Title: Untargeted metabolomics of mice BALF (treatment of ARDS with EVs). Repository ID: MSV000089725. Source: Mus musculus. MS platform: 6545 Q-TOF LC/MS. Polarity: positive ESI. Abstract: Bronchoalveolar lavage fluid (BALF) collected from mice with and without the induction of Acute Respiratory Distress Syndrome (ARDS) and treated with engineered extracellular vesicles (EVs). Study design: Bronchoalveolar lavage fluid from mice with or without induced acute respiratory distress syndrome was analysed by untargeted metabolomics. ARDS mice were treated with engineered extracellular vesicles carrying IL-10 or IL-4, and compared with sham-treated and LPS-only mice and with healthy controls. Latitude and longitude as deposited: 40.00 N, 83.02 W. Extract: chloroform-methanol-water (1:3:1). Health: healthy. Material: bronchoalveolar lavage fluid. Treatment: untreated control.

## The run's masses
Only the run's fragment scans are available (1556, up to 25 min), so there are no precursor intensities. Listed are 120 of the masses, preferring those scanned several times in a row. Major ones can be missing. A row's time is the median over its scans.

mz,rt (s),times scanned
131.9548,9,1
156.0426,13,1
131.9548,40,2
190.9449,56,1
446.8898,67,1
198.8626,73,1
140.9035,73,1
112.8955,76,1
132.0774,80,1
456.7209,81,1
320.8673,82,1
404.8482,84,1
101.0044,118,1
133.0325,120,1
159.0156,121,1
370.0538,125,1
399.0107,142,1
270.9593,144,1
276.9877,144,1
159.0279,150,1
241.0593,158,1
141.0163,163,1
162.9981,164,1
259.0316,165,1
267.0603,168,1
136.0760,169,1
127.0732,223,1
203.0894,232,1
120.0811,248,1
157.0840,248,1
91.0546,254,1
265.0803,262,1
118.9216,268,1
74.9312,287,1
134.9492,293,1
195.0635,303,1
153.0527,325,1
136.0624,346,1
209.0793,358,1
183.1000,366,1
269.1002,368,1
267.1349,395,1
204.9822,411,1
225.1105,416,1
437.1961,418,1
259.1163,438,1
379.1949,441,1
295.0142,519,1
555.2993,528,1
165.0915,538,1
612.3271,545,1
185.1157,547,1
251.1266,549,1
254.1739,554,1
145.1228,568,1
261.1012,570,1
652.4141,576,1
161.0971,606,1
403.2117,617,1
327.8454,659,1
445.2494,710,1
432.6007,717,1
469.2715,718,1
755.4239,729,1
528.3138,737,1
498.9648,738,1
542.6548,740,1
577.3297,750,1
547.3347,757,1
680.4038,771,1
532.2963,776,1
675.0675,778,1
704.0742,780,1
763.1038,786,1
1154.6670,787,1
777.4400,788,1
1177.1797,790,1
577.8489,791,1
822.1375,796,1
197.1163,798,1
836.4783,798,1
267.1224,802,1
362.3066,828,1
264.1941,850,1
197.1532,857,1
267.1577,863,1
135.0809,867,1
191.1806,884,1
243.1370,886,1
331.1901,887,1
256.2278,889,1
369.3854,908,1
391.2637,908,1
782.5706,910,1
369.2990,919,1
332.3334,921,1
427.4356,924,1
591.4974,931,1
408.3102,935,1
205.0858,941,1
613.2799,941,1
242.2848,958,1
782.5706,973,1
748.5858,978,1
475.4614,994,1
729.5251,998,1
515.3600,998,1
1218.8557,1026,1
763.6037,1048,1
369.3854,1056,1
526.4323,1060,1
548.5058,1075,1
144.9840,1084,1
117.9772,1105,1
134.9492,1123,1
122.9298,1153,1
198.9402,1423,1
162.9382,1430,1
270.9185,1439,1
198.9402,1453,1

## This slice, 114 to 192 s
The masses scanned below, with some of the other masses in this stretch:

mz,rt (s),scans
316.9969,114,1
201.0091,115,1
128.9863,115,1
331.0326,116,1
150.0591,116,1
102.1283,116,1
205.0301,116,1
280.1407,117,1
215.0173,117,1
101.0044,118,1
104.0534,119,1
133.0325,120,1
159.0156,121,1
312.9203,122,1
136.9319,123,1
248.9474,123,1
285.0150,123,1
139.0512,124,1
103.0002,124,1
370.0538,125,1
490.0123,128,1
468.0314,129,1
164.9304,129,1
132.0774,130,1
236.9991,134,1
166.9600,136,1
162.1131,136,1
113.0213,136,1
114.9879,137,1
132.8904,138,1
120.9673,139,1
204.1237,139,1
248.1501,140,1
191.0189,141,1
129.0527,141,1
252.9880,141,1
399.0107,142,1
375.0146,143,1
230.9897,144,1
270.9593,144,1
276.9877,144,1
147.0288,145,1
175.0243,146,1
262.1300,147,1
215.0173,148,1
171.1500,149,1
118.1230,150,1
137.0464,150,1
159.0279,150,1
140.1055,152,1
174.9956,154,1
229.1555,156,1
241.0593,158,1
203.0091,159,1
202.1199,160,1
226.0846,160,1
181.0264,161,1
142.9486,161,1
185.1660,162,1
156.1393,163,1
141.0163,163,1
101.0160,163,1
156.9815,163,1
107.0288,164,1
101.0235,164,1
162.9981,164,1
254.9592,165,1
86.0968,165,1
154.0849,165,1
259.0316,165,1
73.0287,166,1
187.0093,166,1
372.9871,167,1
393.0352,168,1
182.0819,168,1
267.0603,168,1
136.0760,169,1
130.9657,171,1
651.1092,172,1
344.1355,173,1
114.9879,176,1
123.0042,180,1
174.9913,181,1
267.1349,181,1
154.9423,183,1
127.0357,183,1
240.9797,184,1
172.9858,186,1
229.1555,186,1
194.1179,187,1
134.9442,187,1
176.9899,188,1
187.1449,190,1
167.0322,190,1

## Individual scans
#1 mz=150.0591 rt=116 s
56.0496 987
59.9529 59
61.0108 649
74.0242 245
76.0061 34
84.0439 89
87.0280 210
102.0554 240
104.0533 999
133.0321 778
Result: Methionine, C5H11NO2S, [M+H]+, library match (level 2). SMILES CSCCC(N)C(=O)O. Belongs to Organic acids and derivatives > Carboxylic acids and derivatives.
Annotated peaks:
  56.0496 C3H6N+ (loss of C2H6O2S)
  61.0108 C2H5S+ (loss of C3H7NO2)
  74.0242 C2H4NO2+ (loss of C3H8S)
  84.0439 C4H6NO+
  102.0554 C4H8NO2+ (loss of CH4S)
  104.0533 C4H10NS+ (loss of CH2O2)
  133.0321 C5H9O2S+ (loss of NH3)

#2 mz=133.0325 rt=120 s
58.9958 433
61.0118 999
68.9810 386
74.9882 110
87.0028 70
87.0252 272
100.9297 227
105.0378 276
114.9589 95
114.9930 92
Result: Elutes with scan 1, and the two masses fit one molecule, C5H11NO2S, as [M+H]+ there and [M+H-NH3]+ here. So this ion is probably C5H9O2S+.

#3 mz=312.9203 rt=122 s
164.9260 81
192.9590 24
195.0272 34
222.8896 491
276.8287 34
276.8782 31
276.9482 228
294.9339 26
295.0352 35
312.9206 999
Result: Likely inorganic or metal-containing ion. (p = 0.65)

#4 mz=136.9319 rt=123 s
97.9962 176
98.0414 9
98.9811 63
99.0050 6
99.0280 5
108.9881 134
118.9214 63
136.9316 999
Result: Likely inorganic or metal-containing ion. A better scan would help confirm this. (p = 0.71)

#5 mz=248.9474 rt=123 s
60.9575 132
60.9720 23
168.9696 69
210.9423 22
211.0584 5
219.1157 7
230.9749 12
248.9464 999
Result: Likely inorganic or metal-containing ion. (p = 0.65)

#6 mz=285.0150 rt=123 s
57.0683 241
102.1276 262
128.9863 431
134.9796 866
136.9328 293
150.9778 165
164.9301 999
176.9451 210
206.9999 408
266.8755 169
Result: Likely inorganic or metal-containing ion. (p = 0.65)

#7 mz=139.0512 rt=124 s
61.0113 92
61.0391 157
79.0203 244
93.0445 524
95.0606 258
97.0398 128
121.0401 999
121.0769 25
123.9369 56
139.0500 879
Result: [M+H]+ of C6H6N2O2, probably Urocanic acid, O=C(O)C=Cc1cnc[nH]1. (p = 0.78). Likely class: Azoles.
Annotated peaks:
  93.0445 C5H5N2+ (loss of CH2O2)
  95.0606 C5H7N2+ (loss of CO2)
  97.0398 C4H5N2O+ (loss of C2H2O)
  121.0401 C6H5N2O+ (loss of H2O)
  139.0500 precursor
Possible structures for C6H6N2O2 [M+H]+ (probability):
  Urocanic acid, O=C(O)C=Cc1cnc[nH]1: 0.78
  something else: 0.22

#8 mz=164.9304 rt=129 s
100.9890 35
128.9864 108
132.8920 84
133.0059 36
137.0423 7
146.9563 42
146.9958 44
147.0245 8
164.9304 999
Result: Likely inorganic or metal-containing ion. (p = 0.80)

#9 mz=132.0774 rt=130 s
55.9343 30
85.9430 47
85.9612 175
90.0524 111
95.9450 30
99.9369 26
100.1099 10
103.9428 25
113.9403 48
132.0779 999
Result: Best ion formula, uncertain: C4H10N3O2+.

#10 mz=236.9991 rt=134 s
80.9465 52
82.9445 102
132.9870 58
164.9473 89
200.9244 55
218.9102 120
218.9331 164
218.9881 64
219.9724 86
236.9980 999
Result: Likely inorganic or metal-containing ion. (p = 0.65)

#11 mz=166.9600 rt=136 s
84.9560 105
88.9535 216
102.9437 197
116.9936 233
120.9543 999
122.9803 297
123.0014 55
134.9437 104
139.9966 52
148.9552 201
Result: Likely inorganic or metal-containing ion. (p = 0.80)

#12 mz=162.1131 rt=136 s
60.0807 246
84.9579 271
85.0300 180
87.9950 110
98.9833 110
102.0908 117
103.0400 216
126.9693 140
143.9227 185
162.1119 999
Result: Ion formula C7H16NO3+; adduct and structure open.

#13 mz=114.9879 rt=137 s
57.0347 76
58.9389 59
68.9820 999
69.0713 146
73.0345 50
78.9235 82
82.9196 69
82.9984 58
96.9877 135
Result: Likely inorganic or metal-containing ion. (p = 0.80)

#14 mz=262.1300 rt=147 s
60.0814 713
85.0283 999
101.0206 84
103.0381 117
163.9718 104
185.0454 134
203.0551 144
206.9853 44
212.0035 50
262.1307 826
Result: Likely formula C11H19NO6 ([M+H]+, ion C11H20NO6+). A better scan would help confirm this. (p = 0.76).
Annotated peaks:
  60.0814 C3H10N+
  85.0283 C4H5O2+
  185.0454 C8H9O5+
  203.0551 C8H11O6+ (loss of C3H9N)
  262.1307 precursor

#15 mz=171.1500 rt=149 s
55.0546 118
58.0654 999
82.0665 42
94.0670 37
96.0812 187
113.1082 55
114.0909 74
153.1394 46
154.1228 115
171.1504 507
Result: Likely formula C9H18N2O ([M+H]+, ion C9H19N2O+). (p = 0.96).
Annotated peaks:
  55.0546 C4H7+
  58.0654 C3H8N+
  96.0812 C6H10N+ (loss of C3H9NO)
  113.1082 C6H13N2+ (loss of C3H6O)
  114.0909 C6H12NO+ (loss of C3H7N)
  153.1394 C9H17N2+ (loss of H2O)
  154.1228 C9H16NO+ (loss of NH3)
  171.1504 precursor
Possible structures for C9H18N2O [M+H]+ (probability):
  CC1(C)CC(=NO)CC(C)(C)N1: 0.38
  something else: 0.62

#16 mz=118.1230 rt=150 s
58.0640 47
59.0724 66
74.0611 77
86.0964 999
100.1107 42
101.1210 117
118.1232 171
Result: Ion formula C6H16NO+; adduct and structure open. (p = 1.00).
Annotated peaks:
  74.0611 C3H8NO+ (loss of C3H8)
  86.0964 C5H12N+ (loss of CH4O)
  118.1232 precursor
Possible structures for C6H15NO [M+H]+ (probability):
  N,N-diethylethanamine oxide, CC[N+]([O-])(CC)CC: 0.11
  something else: 0.89

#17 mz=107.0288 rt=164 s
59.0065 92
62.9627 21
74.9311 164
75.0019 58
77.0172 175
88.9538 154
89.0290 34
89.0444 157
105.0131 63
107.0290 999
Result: Mass differences fit CH2O to 77.0172, CH4O to 75.0019. No formula scored well. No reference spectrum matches.

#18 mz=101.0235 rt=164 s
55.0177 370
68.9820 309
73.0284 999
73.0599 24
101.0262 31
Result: Ion formula C4H5O3+; adduct and structure open. (p = 1.00).
Annotated peaks:
  55.0177 C3H3O+ (loss of CH2O2)
  73.0284 C3H5O2+ (loss of CO)

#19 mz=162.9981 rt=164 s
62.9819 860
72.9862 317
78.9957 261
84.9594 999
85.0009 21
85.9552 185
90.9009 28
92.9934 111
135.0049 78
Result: Likely inorganic or metal-containing ion. (p = 0.80)

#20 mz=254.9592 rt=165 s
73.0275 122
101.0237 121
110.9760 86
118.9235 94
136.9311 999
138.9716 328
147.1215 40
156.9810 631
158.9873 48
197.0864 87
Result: Likely inorganic or metal-containing ion. (p = 0.80)

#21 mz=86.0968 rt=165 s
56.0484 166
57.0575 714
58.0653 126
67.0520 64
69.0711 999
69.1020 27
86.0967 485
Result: Ion formula C5H12N+; adduct and structure open. A better scan would help confirm this.

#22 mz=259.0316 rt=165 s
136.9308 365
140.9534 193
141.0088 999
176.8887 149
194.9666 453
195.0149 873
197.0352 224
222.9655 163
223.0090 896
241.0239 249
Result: Mass differences fit 2 H2O to 223.0090, CH2O2 + H2O to 195.0149. No formula scored well. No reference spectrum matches.

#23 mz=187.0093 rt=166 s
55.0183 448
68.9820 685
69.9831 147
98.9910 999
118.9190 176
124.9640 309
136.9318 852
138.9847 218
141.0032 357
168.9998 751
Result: Mass differences fit CH2O2 to 141.0032. No formula scored well. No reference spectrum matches.

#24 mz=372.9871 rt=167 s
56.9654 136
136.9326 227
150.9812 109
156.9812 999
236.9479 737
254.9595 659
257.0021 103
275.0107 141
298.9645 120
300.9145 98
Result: Likely inorganic or metal-containing ion. (p = 0.80)

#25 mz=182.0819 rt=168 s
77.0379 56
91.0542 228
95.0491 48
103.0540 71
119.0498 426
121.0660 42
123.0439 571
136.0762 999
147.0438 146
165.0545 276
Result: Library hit: Tyrosine; C9H11NO3; [M+H]+; NC(Cc1ccc(O)cc1)C(=O)O. Class: Carboxylic acids and derivatives.
Annotated peaks:
  77.0379 C6H5+
  91.0542 C7H7+ (loss of C2H5NO3)
  95.0491 C6H7O+ (loss of C3H5NO2)
  103.0540 C8H7+ (loss of CH5NO3)
  119.0498 C8H7O+ (loss of CH5NO2)
  121.0660 C8H9O+ (loss of CH3NO2)
  123.0439 C7H7O2+ (loss of C2H5NO)
  136.0762 C8H10NO+ (loss of CH2O2)
  147.0438 C9H7O2+ (loss of H2O + NH3)
  165.0545 C9H9O3+ (loss of NH3)

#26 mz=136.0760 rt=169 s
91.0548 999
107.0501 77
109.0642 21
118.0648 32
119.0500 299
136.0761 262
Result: Ion formula C8H10NO+; adduct and structure open. Possibly formed in the source. (p = 1.00).
Annotated peaks:
  91.0548 C7H7+ (loss of CH3NO)
  107.0501 C7H7O+ (loss of CH3N)
  119.0500 C8H7O+ (loss of NH3)
  136.0761 precursor

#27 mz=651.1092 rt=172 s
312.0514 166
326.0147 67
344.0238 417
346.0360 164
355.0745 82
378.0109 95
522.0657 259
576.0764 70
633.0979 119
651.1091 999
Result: Mass differences fit H2O to 633.0979, C2H5NO2 to 576.0764, C5H7NO3 to 522.0657. No formula scored well. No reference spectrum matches.

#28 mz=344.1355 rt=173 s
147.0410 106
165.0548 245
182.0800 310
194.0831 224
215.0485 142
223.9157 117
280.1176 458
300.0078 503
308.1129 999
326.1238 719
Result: Likely formula C15H21NO8 ([M+H]+, ion C15H22NO8+). (p = 0.72).
Annotated peaks:
  165.0548 C9H9O3+
  280.1176 C14H18NO5+ (loss of CH2O2 + H2O)
  308.1129 C15H18NO6+ (loss of 2 H2O)
  326.1238 C15H20NO7+ (loss of H2O)

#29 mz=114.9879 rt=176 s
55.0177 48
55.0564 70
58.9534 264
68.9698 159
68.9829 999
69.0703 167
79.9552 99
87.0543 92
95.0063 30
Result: Likely inorganic or metal-containing ion. (p = 0.80)

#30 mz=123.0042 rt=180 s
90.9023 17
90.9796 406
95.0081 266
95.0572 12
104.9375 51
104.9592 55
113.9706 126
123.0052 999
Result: Likely inorganic or metal-containing ion. A better scan would help confirm this. (p = 0.78)

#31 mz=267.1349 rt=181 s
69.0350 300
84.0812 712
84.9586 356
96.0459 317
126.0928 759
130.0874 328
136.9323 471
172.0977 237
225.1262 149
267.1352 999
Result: No formula scored well. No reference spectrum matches.

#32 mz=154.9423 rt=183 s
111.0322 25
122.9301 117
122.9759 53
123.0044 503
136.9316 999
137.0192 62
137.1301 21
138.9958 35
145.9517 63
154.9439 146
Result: Likely inorganic or metal-containing ion. A better scan would help confirm this. (p = 0.78)

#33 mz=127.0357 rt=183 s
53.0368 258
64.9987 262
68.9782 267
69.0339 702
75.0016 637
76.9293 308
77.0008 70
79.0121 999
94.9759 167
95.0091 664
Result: Probably not a sample metabolite as such: magnesium adduct ion, MgC3H7N2O2+. A better scan would help confirm this. (p = 0.69)

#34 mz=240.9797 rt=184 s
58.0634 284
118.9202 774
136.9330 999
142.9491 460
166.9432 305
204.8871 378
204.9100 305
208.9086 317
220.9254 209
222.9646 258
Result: Likely inorganic or metal-containing ion. (p = 0.65)

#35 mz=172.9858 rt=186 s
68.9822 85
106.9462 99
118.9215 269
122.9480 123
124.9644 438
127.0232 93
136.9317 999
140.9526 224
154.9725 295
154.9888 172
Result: Likely inorganic or metal-containing ion. (p = 0.80)

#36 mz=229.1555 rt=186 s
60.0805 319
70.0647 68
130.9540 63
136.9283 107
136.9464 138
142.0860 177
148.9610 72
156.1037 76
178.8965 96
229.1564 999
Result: Best ion formula, uncertain: C11H21N2O3+.

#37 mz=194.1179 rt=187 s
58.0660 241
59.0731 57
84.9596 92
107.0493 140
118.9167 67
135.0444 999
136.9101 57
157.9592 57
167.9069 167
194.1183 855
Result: Ion formula C11H16NO2+; adduct and structure open. A better scan would help confirm this. (p = 0.98).
Annotated peaks:
  58.0660 C3H8N+
  107.0493 C7H7O+ (loss of C4H9NO)
  135.0444 C8H7O2+ (loss of C3H9N)
  194.1183 precursor
Possible structures for C11H16NO2 [M]+ (probability):
  (4-carboxyphenyl)methyl-trimethylazanium, C[N+](C)(C)Cc1ccc(C(=O)O)cc1: 0.47
  (3-carboxyphenyl)methyl-trimethylazanium, C[N+](C)(C)Cc1cccc(C(=O)O)c1: 0.04
  something else: 0.49

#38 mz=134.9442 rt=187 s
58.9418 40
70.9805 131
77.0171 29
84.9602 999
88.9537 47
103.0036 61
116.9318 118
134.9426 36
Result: Likely inorganic or metal-containing ion. (p = 0.80)

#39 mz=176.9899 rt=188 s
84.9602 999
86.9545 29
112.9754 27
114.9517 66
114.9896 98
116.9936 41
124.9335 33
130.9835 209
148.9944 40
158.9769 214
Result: Likely inorganic or metal-containing ion. (p = 0.80)

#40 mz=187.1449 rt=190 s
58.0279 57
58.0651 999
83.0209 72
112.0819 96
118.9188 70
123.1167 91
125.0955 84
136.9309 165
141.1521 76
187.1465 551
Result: Tentative formulas, best first: C9H19N2O2+ 0.20. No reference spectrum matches.

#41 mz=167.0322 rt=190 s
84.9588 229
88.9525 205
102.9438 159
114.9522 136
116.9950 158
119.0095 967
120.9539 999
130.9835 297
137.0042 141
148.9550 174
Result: Likely inorganic or metal-containing ion. (p = 0.80)

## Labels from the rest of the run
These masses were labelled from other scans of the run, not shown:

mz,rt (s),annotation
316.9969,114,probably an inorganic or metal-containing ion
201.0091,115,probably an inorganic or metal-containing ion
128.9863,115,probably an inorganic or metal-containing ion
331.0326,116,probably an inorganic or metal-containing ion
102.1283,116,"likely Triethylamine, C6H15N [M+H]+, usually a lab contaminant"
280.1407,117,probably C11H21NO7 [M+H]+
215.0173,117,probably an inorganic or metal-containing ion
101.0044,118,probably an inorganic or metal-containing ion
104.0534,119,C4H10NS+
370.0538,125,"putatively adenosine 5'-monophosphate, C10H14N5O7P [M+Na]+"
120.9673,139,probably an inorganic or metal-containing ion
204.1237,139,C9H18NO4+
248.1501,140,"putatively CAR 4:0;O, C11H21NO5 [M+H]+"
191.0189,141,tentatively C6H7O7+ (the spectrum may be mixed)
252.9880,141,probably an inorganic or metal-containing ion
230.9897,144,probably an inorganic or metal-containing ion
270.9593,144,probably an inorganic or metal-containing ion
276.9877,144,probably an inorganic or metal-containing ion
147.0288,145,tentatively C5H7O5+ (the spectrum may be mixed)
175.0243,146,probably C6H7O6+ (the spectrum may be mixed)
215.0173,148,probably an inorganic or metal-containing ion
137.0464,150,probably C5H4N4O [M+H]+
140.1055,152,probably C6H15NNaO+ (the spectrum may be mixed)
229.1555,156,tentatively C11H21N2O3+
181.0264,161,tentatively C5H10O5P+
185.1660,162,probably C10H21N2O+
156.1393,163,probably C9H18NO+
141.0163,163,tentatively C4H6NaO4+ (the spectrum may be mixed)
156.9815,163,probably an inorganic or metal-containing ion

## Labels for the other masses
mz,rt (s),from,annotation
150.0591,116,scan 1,"putatively Methionine, C5H11NO2S [M+H]+"
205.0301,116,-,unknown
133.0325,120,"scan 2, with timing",probably [M+H-NH3]+ of the molecule that gives 150.0591 (putatively Methionine)
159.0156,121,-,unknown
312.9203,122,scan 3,probably an inorganic or metal-containing ion
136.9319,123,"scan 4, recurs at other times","probably an inorganic or metal-containing ion (perhaps background, or a peak's tail)"
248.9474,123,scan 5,probably an inorganic or metal-containing ion
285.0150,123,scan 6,probably an inorganic or metal-containing ion
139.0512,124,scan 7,"likely Urocanic acid, C6H6N2O2 [M+H]+"
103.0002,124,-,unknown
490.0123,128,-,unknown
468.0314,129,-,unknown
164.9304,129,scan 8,probably an inorganic or metal-containing ion
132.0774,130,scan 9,tentatively C4H10N3O2+
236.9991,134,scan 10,probably an inorganic or metal-containing ion
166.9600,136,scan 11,probably an inorganic or metal-containing ion
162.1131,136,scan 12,probably C7H16NO3+
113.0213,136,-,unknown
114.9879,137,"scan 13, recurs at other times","probably an inorganic or metal-containing ion (perhaps background, or a peak's tail)"
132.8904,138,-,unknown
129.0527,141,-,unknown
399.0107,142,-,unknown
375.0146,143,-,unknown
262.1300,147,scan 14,probably C11H19NO6 [M+H]+
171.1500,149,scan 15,probably C9H18N2O [M+H]+
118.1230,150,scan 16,C6H16NO+
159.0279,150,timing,probably [M+Na]+ of the molecule that gives 137.0464 (C5H4N4O)
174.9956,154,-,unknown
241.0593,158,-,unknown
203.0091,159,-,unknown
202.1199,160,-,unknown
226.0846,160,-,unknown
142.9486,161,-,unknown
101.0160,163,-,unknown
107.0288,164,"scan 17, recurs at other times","unknown (perhaps background, or a peak's tail)"
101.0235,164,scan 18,C4H5O3+
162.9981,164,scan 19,probably an inorganic or metal-containing ion
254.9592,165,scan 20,probably an inorganic or metal-containing ion
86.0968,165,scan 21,probably C5H12N+
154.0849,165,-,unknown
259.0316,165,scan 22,unknown
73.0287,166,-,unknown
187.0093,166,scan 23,unknown
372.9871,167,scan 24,probably an inorganic or metal-containing ion
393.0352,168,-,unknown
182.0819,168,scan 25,"putatively Tyrosine, C9H11NO3 [M+H]+"
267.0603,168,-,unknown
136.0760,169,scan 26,C8H10NO+
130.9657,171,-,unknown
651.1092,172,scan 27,unknown
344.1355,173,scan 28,probably C15H21NO8 [M+H]+
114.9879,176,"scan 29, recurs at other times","probably an inorganic or metal-containing ion (perhaps background, or a peak's tail)"
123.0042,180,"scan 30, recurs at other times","probably an inorganic or metal-containing ion (perhaps background, or a peak's tail)"
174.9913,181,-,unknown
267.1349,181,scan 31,unknown
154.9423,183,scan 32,probably an inorganic or metal-containing ion
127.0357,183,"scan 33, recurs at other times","probably a magnesium adduct ion (perhaps background, or a peak's tail)"
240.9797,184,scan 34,probably an inorganic or metal-containing ion
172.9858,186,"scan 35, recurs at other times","probably an inorganic or metal-containing ion (perhaps background, or a peak's tail)"
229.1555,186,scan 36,tentatively C11H21N2O3+
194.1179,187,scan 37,probably C11H16NO2+
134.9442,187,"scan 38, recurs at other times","probably an inorganic or metal-containing ion (perhaps background, or a peak's tail)"
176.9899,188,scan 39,probably an inorganic or metal-containing ion
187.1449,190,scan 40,unknown
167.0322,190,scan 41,probably an inorganic or metal-containing ion

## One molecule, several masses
- At 116 s, 2 masses probably come from one molecule, putatively Methionine (C5H11NO2S): 150.0591 [M+H]+ and 133.0325 [M+H-NH3]+.
- At 150 s, 2 masses probably come from one molecule, C5H4N4O: 137.0464 [M+H]+ and 159.0279 [M+Na]+.